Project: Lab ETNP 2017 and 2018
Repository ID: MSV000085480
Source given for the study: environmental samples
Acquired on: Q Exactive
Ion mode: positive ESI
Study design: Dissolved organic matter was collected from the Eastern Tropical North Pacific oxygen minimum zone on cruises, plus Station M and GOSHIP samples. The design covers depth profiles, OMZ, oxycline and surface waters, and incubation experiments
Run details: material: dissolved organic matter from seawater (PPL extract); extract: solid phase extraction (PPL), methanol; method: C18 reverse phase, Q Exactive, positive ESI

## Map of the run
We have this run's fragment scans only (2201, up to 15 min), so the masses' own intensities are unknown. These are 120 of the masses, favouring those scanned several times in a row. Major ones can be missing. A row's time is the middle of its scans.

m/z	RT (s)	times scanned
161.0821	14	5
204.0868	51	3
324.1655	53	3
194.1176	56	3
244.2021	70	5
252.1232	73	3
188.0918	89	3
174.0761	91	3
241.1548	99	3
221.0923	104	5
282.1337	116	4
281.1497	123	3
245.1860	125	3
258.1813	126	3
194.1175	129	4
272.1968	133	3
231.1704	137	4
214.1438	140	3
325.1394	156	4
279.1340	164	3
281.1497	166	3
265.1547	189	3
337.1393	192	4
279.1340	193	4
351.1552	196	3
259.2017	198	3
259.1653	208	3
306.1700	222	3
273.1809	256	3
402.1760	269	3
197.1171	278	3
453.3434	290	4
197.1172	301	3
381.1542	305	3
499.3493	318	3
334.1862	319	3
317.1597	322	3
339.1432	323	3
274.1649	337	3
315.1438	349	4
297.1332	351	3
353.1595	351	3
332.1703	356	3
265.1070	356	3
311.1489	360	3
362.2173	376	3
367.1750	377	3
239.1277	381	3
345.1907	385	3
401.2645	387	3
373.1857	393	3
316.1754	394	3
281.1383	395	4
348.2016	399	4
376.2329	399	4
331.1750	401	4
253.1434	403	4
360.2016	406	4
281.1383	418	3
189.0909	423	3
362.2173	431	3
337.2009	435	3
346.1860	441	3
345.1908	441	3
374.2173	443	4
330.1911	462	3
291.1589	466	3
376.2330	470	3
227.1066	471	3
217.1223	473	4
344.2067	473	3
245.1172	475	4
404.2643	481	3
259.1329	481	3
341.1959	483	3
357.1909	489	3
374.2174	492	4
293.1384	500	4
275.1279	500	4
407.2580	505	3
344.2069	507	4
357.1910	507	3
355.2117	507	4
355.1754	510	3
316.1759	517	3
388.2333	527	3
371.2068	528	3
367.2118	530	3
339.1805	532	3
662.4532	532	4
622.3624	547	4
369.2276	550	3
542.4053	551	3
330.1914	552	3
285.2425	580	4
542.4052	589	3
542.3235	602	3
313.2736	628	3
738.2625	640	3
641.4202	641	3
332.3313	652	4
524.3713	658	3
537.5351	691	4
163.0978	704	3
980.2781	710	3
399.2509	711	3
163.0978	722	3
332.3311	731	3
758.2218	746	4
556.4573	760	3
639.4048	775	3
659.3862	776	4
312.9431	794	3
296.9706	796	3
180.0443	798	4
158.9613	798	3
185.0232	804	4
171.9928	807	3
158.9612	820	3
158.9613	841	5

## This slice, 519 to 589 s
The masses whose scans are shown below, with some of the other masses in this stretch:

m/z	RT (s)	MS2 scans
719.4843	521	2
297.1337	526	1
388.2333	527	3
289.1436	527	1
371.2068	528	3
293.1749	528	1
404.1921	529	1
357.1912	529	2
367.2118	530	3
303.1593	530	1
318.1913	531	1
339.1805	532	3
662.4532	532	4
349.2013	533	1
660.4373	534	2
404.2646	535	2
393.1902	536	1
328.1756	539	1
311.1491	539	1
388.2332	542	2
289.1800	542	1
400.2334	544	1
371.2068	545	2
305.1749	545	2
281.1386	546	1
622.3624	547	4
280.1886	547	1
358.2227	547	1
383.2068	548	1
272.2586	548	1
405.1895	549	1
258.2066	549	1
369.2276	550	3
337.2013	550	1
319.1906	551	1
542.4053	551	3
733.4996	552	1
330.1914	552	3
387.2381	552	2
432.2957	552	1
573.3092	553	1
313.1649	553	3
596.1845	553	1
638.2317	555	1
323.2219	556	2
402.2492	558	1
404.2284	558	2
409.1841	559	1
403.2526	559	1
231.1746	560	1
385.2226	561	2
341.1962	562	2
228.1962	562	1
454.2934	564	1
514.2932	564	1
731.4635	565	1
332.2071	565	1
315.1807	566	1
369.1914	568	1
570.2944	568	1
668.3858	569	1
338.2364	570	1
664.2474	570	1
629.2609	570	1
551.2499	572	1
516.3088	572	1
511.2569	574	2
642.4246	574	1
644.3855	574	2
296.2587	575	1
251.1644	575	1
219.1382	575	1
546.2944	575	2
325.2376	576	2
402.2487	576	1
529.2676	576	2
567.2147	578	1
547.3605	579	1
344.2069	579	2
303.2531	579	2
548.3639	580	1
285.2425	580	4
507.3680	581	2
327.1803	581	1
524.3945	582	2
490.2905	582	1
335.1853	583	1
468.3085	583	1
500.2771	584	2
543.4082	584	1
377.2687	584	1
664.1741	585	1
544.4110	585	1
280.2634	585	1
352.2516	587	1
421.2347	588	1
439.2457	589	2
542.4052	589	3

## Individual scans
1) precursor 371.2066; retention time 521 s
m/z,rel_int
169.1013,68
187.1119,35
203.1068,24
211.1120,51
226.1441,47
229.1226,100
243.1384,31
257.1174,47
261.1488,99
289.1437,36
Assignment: Likely formula C19H30O7 ([M+H]+, ion C19H31O7+).

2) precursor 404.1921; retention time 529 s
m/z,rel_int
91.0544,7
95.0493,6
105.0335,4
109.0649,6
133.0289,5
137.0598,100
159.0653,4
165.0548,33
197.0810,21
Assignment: Best ion formula, uncertain: C18H30NO9+.

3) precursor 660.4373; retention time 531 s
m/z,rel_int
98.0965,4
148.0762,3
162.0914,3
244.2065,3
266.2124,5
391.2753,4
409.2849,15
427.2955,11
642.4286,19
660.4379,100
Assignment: Best ion formula, uncertain: C40H58N3O5+.

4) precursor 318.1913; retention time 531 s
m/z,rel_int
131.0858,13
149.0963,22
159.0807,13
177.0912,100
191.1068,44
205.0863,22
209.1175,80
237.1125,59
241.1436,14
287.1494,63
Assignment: Likely formula C15H24O6 ([M+NH4]+, ion C15H28NO6+). Class: Fatty Acyls.

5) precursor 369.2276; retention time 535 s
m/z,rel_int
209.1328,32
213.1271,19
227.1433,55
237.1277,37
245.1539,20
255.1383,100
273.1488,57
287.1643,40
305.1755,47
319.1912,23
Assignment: Likely formula C20H32O6 ([M+H]+, ion C20H33O6+).

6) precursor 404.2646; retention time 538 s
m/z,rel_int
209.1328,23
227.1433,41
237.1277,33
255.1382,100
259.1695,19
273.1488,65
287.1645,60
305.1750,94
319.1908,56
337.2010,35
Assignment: Likely formula C20H34O7 ([M+NH4]+, ion C20H38NO7+).

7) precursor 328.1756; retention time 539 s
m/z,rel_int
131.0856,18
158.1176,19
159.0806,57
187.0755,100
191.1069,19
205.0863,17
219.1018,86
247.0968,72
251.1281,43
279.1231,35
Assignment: Likely formula C16H22O6 ([M+NH4]+, ion C16H26NO6+).

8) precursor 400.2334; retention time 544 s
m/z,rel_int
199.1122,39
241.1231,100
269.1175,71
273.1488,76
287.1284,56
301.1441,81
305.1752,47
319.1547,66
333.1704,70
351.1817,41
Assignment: Likely formula C20H30O7 ([M+NH4]+, ion C20H34NO7+).

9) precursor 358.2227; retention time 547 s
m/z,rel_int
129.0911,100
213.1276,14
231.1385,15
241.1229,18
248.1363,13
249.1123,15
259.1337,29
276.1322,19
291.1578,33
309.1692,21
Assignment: Best ion formula, uncertain: C18H32NO6+.

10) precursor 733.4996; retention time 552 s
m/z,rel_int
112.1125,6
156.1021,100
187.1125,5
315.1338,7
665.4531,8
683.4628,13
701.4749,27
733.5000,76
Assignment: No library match. No formula scored well. Losses from the precursor: CH4O to 701.4749. Small ions: 156.1021 C8H14NO2+, 112.1125 C7H14N+.

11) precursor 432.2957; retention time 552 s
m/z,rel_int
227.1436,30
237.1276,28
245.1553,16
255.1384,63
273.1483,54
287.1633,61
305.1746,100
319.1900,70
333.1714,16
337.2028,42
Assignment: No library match. No formula scored well.

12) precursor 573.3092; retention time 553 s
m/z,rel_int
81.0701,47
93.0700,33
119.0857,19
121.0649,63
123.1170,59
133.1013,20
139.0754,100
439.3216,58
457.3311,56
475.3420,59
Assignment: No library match. No formula scored well. Small ions: 139.0754 C8H11O2+, 123.1170 C9H15+, 121.0649 C8H9O+, 93.0700 C7H9+, 81.0701 C6H9+.

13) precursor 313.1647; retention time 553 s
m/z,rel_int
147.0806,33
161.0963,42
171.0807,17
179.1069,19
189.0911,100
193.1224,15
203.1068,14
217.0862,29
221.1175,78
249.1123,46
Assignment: Likely formula C16H24O6 ([M+H]+, ion C16H25O6+).

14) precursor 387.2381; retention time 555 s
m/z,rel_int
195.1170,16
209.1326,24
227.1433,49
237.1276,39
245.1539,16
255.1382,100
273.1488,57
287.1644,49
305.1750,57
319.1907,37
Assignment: Reads as calcium adduct ion (CaC15H38N3O4Na+).

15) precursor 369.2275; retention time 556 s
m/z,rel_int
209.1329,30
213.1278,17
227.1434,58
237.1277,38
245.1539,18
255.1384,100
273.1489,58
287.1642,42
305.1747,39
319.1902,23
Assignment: Likely formula C20H32O6 ([M+H]+, ion C20H33O6+).

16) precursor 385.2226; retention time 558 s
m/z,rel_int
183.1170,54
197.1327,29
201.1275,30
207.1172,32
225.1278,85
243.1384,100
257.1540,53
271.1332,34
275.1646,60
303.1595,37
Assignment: Reads as calcium adduct ion (CaC14H37N2O7+).

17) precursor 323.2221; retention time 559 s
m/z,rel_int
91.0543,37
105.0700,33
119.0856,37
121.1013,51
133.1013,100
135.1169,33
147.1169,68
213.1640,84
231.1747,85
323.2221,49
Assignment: Ion formula C19H31O4+; adduct and structure open.

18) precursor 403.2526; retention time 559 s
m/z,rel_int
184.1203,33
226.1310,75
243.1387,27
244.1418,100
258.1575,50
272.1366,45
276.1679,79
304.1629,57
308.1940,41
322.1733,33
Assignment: Best ion formula, uncertain: C20H36NO7+. What was isolated is the M+1 isotope of that ion.

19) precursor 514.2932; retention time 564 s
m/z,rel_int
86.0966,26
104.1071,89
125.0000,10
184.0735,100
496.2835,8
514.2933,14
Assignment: Level 3: LPC 18:5 | C26H44NO7P | [M+H]+. Double-bond position and branching are not determined.

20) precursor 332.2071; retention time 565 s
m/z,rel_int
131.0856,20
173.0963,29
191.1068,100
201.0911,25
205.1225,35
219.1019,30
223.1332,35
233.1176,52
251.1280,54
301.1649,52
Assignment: Likely formula C16H26O6 ([M+NH4]+, ion C16H30NO6+).

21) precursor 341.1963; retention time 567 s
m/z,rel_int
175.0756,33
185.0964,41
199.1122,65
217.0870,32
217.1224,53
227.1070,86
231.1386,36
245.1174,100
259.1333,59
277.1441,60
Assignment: Likely formula C18H28O6 ([M+H]+, ion C18H29O6+).

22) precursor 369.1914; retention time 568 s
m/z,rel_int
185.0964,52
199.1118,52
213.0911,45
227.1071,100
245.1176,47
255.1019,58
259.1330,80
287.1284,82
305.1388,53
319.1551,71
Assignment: Ion formula C19H29O7+; adduct and structure open.

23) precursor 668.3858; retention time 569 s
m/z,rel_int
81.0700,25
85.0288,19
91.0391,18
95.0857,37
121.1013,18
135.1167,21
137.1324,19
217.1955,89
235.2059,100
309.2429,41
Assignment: Best ion formula, uncertain: C31H58NO14+.

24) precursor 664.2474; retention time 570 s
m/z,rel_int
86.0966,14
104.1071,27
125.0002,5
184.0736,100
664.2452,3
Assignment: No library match. Ranked ion formulas (unconfirmed): C32H39N3NaO11+ 0.26. Small ions: 104.1071 C5H14NO+, 86.0966 C5H12N+. Possible markers: 104.1071 (choline).

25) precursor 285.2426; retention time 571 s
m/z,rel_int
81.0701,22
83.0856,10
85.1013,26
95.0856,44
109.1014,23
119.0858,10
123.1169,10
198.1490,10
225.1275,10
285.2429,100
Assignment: Ion formula C17H33O3+; adduct and structure open.
Candidates for C17H32O3 [M+H]+, with the chance of each:
  2-tetradecyloxirane-2-carboxylic acid, CCCCCCCCCCCCCCC1(C(=O)O)CO1 (7%)
  oxiran-2-ylmethyl tetradecanoate, CCCCCCCCCCCCCC(=O)OCC1CO1 (4%)
  not listed (89%)

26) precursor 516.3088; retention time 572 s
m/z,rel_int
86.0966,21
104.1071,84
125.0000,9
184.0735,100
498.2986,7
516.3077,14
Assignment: LPC 18:4, C26H46NO7P, [M+H]+; lysophosphatidylcholine by its class-specific fragments.

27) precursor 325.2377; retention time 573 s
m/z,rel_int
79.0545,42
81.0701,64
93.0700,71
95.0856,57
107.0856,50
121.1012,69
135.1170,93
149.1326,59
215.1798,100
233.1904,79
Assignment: Ion formula C19H33O4+; adduct and structure open.

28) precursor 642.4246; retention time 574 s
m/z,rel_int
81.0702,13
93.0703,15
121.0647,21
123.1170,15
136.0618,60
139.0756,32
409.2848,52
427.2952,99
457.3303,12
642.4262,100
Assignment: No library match. No formula scored well. Small ions: 139.0756 C8H11O2+, 136.0618 C5H6N5+, 123.1170 C9H15+, 121.0647 C8H9O+, 93.0703 C7H9+. Possible markers: 136.0618 (protonated adenine).

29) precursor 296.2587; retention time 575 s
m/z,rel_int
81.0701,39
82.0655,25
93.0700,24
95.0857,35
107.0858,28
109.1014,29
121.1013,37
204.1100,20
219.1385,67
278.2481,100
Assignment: Tentatively the lipid SPB 18:3;O2 (C18H33NO2, [M+H]+).

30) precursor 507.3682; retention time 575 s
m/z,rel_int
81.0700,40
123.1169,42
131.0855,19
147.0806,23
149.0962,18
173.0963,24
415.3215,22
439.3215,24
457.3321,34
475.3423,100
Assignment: Ion formula C30H51O6+; adduct and structure open.

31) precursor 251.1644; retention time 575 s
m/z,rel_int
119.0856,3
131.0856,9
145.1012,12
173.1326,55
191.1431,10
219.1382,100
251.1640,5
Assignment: Likely formula C15H22O3 ([M+H]+, ion C15H23O3+).
Candidates for C15H22O3 [M+H]+, with the chance of each:
  C=C1C2CCC(C)(C)C1CCC(=O)C2C(=O)OC (6%)
  3-(2-adamantyl)-2-(methoxymethyl)prop-2-enoic acid, COCC(=CC1C2CC3CC(C2)CC1C3)C(=O)O (4%)
  not listed (90%)

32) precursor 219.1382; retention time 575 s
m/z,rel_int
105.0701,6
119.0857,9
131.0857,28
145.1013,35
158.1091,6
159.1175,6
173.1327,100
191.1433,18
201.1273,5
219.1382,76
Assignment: Ion formula C14H19O2+; adduct and structure open.

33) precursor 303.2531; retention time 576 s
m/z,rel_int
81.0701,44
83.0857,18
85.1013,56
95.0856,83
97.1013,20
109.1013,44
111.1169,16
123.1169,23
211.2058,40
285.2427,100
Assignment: [M+H]+ of C17H34O4. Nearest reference: MG 14:0; the fit is partial. Belongs to monoacylglycerol.

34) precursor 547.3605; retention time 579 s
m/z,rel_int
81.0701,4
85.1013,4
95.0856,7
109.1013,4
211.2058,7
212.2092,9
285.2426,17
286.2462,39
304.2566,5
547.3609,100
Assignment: Ion formula C30H52NaO7+; adduct and structure open. Another ion of the same compound would help confirm this.

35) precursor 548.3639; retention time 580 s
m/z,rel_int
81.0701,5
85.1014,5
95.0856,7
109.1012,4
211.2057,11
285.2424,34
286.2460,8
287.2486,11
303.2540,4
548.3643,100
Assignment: Best ion formula, uncertain: C24H54NO12+. This spectrum alone may not be enough to confirm it.

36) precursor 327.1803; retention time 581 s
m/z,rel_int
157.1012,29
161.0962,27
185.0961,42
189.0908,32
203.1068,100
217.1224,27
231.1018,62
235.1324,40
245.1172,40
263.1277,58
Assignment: Likely formula C17H26O6 ([M+H]+, ion C17H27O6+).

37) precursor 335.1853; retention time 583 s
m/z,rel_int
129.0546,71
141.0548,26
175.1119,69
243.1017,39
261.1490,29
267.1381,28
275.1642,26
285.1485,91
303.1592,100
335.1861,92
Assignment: Ion formula C19H27O5+; adduct and structure open.

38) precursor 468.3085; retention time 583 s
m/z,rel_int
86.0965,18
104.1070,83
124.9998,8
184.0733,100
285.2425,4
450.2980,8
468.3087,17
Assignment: Lipid: LPC 14:0 (C22H46NO7P, [M+H]+). Branching and the place of the chain on the backbone are not determined.

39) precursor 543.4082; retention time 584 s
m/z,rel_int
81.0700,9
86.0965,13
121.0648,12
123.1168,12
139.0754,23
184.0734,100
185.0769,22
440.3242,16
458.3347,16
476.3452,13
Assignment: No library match. No formula scored well. Small ions: 139.0754 C8H11O2+, 123.1168 C9H15+, 121.0648 C8H9O+, 86.0965 C5H12N+, 81.0700 C6H9+.

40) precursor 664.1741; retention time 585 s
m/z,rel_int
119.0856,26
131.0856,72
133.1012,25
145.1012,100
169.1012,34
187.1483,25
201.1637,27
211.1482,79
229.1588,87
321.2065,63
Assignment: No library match. No formula scored well. Small ions: 169.1012 C13H13+, 145.1012 C11H13+, 133.1012 C10H13+, 131.0856 C10H11+, 119.0856 C9H11+.

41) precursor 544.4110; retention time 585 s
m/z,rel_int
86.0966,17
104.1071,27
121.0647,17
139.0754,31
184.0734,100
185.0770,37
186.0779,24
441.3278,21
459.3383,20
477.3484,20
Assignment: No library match. No formula scored well. Small ions: 139.0754 C8H11O2+, 121.0647 C8H9O+, 104.1071 C5H14NO+, 86.0966 C5H12N+. Possible markers: 104.1071 (choline).

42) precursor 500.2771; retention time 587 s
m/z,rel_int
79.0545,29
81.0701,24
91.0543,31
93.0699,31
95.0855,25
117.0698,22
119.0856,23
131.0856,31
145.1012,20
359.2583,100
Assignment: LPE 20:5, C25H42NO7P, [M+H]+; lysophosphatidylethanolamine by its class-specific fragments. The chain is known only by its carbons and double bonds.

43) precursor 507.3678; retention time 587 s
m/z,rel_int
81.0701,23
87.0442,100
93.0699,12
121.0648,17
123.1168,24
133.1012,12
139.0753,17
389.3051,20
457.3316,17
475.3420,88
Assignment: Ion formula C30H51O6+; adduct and structure open.

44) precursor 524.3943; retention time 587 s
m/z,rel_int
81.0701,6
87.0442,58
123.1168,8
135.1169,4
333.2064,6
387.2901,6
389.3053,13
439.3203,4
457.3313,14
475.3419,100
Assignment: Best ion formula, uncertain: C30H54NO6+.

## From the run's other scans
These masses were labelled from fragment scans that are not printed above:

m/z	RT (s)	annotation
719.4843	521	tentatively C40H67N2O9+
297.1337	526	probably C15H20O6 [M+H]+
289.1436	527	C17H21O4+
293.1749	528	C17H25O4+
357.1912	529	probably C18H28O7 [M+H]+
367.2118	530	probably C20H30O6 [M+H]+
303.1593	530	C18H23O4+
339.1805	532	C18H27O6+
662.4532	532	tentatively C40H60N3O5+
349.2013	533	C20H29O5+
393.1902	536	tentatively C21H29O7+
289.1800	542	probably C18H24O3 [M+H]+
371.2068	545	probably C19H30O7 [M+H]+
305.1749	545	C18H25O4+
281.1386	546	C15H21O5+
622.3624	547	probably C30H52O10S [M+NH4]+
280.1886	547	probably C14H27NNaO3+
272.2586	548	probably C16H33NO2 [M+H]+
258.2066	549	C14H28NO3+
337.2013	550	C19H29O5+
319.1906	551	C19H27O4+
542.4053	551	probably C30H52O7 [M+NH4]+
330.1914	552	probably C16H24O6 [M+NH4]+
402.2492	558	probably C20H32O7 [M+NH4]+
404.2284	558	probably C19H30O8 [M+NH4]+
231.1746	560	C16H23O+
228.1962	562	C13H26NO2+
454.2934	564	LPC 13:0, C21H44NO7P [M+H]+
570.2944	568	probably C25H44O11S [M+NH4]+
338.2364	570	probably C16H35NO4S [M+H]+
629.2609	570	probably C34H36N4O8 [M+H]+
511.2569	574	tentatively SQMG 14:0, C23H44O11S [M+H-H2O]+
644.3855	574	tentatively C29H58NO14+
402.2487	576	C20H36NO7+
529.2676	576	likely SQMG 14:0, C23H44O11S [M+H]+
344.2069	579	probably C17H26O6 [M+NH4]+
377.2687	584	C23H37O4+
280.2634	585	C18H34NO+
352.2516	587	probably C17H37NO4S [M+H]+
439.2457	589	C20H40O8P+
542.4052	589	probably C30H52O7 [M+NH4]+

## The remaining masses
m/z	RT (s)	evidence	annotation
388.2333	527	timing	probably [M+NH4]+ of the molecule that gives 371.2068 (C19H30O7)
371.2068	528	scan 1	probably C19H30O7 [M+H]+
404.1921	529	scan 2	tentatively C18H30NO9+
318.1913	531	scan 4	probably C15H24O6 [M+NH4]+
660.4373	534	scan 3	tentatively C40H58N3O5+
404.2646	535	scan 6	probably C20H34O7 [M+NH4]+
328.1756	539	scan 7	probably C16H22O6 [M+NH4]+
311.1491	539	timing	probably [M+H]+ of the molecule that gives 328.1756 (C16H22O6)
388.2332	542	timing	probably [M+NH4]+ of the molecule that gives 371.2068 (C19H30O7)
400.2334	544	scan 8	probably C20H30O7 [M+NH4]+
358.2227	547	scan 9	tentatively C18H32NO6+
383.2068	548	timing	probably [M+H]+ of the molecule that gives 400.2334 (C20H30O7)
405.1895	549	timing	probably [M+Na]+ of the molecule that gives 400.2334 (C20H30O7)
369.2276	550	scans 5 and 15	probably C20H32O6 [M+H]+
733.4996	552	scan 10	unknown
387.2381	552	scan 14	probably a calcium adduct ion
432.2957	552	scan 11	unknown
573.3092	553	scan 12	unknown
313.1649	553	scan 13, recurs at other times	probably C16H24O6 [M+H]+ (perhaps background, or a peak's tail)
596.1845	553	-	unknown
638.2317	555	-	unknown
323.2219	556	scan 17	C19H31O4+
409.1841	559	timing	probably [M+Na]+ of the molecule that gives 404.2284 (C19H30O8)
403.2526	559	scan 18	perhaps an isotope peak of C20H36NO7+
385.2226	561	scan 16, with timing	probably [M+H]+ of the molecule that gives 402.2492 (C20H32O7)
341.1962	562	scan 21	probably C18H28O6 [M+H]+
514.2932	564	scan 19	LPC 18:5, C26H44NO7P [M+H]+
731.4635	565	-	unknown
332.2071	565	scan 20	probably C16H26O6 [M+NH4]+
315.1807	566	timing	probably [M+H]+ of the molecule that gives 332.2071 (C16H26O6)
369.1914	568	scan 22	C19H29O7+
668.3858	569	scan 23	tentatively C31H58NO14+
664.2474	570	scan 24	unknown
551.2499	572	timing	probably [M+Na]+ of the molecule that gives 529.2676 (likely SQMG 14:0)
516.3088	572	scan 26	LPC 18:4, C26H46NO7P [M+H]+
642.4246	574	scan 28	unknown
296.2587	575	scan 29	tentatively SPB 18:3;O2, C18H33NO2 [M+H]+
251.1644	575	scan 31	probably C15H22O3 [M+H]+
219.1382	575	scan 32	C14H19O2+
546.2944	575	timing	probably [M+NH4]+ of the molecule that gives 529.2676 (likely SQMG 14:0)
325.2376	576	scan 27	C19H33O4+
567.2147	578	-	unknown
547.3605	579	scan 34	probably C30H52NaO7+
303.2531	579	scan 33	tentatively MG 14:0 or an isomer, C17H34O4 [M+H]+
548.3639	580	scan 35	tentatively C24H54NO12+
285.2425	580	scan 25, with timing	probably [M+H-H2O]+ of the molecule that gives 303.2531 (tentatively MG 14:0 or an isomer)
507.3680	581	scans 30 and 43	C30H51O6+
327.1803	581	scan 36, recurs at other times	probably C17H26O6 [M+H]+ (perhaps background, or a peak's tail)
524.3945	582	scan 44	tentatively C30H54NO6+
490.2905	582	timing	probably [M+Na]+ of the molecule that gives 468.3085 (LPC 14:0)
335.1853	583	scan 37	C19H27O5+
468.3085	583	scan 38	LPC 14:0, C22H46NO7P [M+H]+
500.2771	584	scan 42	LPE 20:5, C25H42NO7P [M+H]+
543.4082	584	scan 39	unknown
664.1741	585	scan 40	unknown
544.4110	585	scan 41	unknown
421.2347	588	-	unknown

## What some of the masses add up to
- At 528 s, 2 masses probably come from one molecule, C19H30O7: 371.2068 [M+H]+ and 388.2333 [M+NH4]+.
- At 539 s, 2 masses probably come from one molecule, C16H22O6: 328.1756 [M+NH4]+ and 311.1491 [M+H]+.
- At 544 s, 3 masses probably come from one molecule, C20H30O7: 400.2334 [M+NH4]+, 383.2068 [M+H]+ and 405.1895 [M+Na]+.
- At 545 s, 2 masses probably come from one molecule, C19H30O7: 371.2068 [M+H]+ and 388.2332 [M+NH4]+.
- At 558 s, 2 masses probably come from one molecule, C20H32O7: 402.2492 [M+NH4]+ and 385.2226 [M+H]+.
- At 558 s, 2 masses probably come from one molecule, C19H30O8: 404.2284 [M+NH4]+ and 409.1841 [M+Na]+.
- At 565 s, 2 masses probably come from one molecule, C16H26O6: 332.2071 [M+NH4]+ and 315.1807 [M+H]+.
- At 576 s, 3 masses probably come from one molecule, likely SQMG 14:0 (C23H44O11S): 529.2676 [M+H]+, 551.2499 [M+Na]+ and 546.2944 [M+NH4]+.
- At 579 s, 2 masses probably come from one molecule, tentatively MG 14:0 or an isomer (C17H34O4): 303.2531 [M+H]+ and 285.2425 [M+H-H2O]+.
- At 583 s, 2 masses probably come from one molecule, LPC 14:0 (C22H46NO7P): 468.3085 [M+H]+ and 490.2905 [M+Na]+.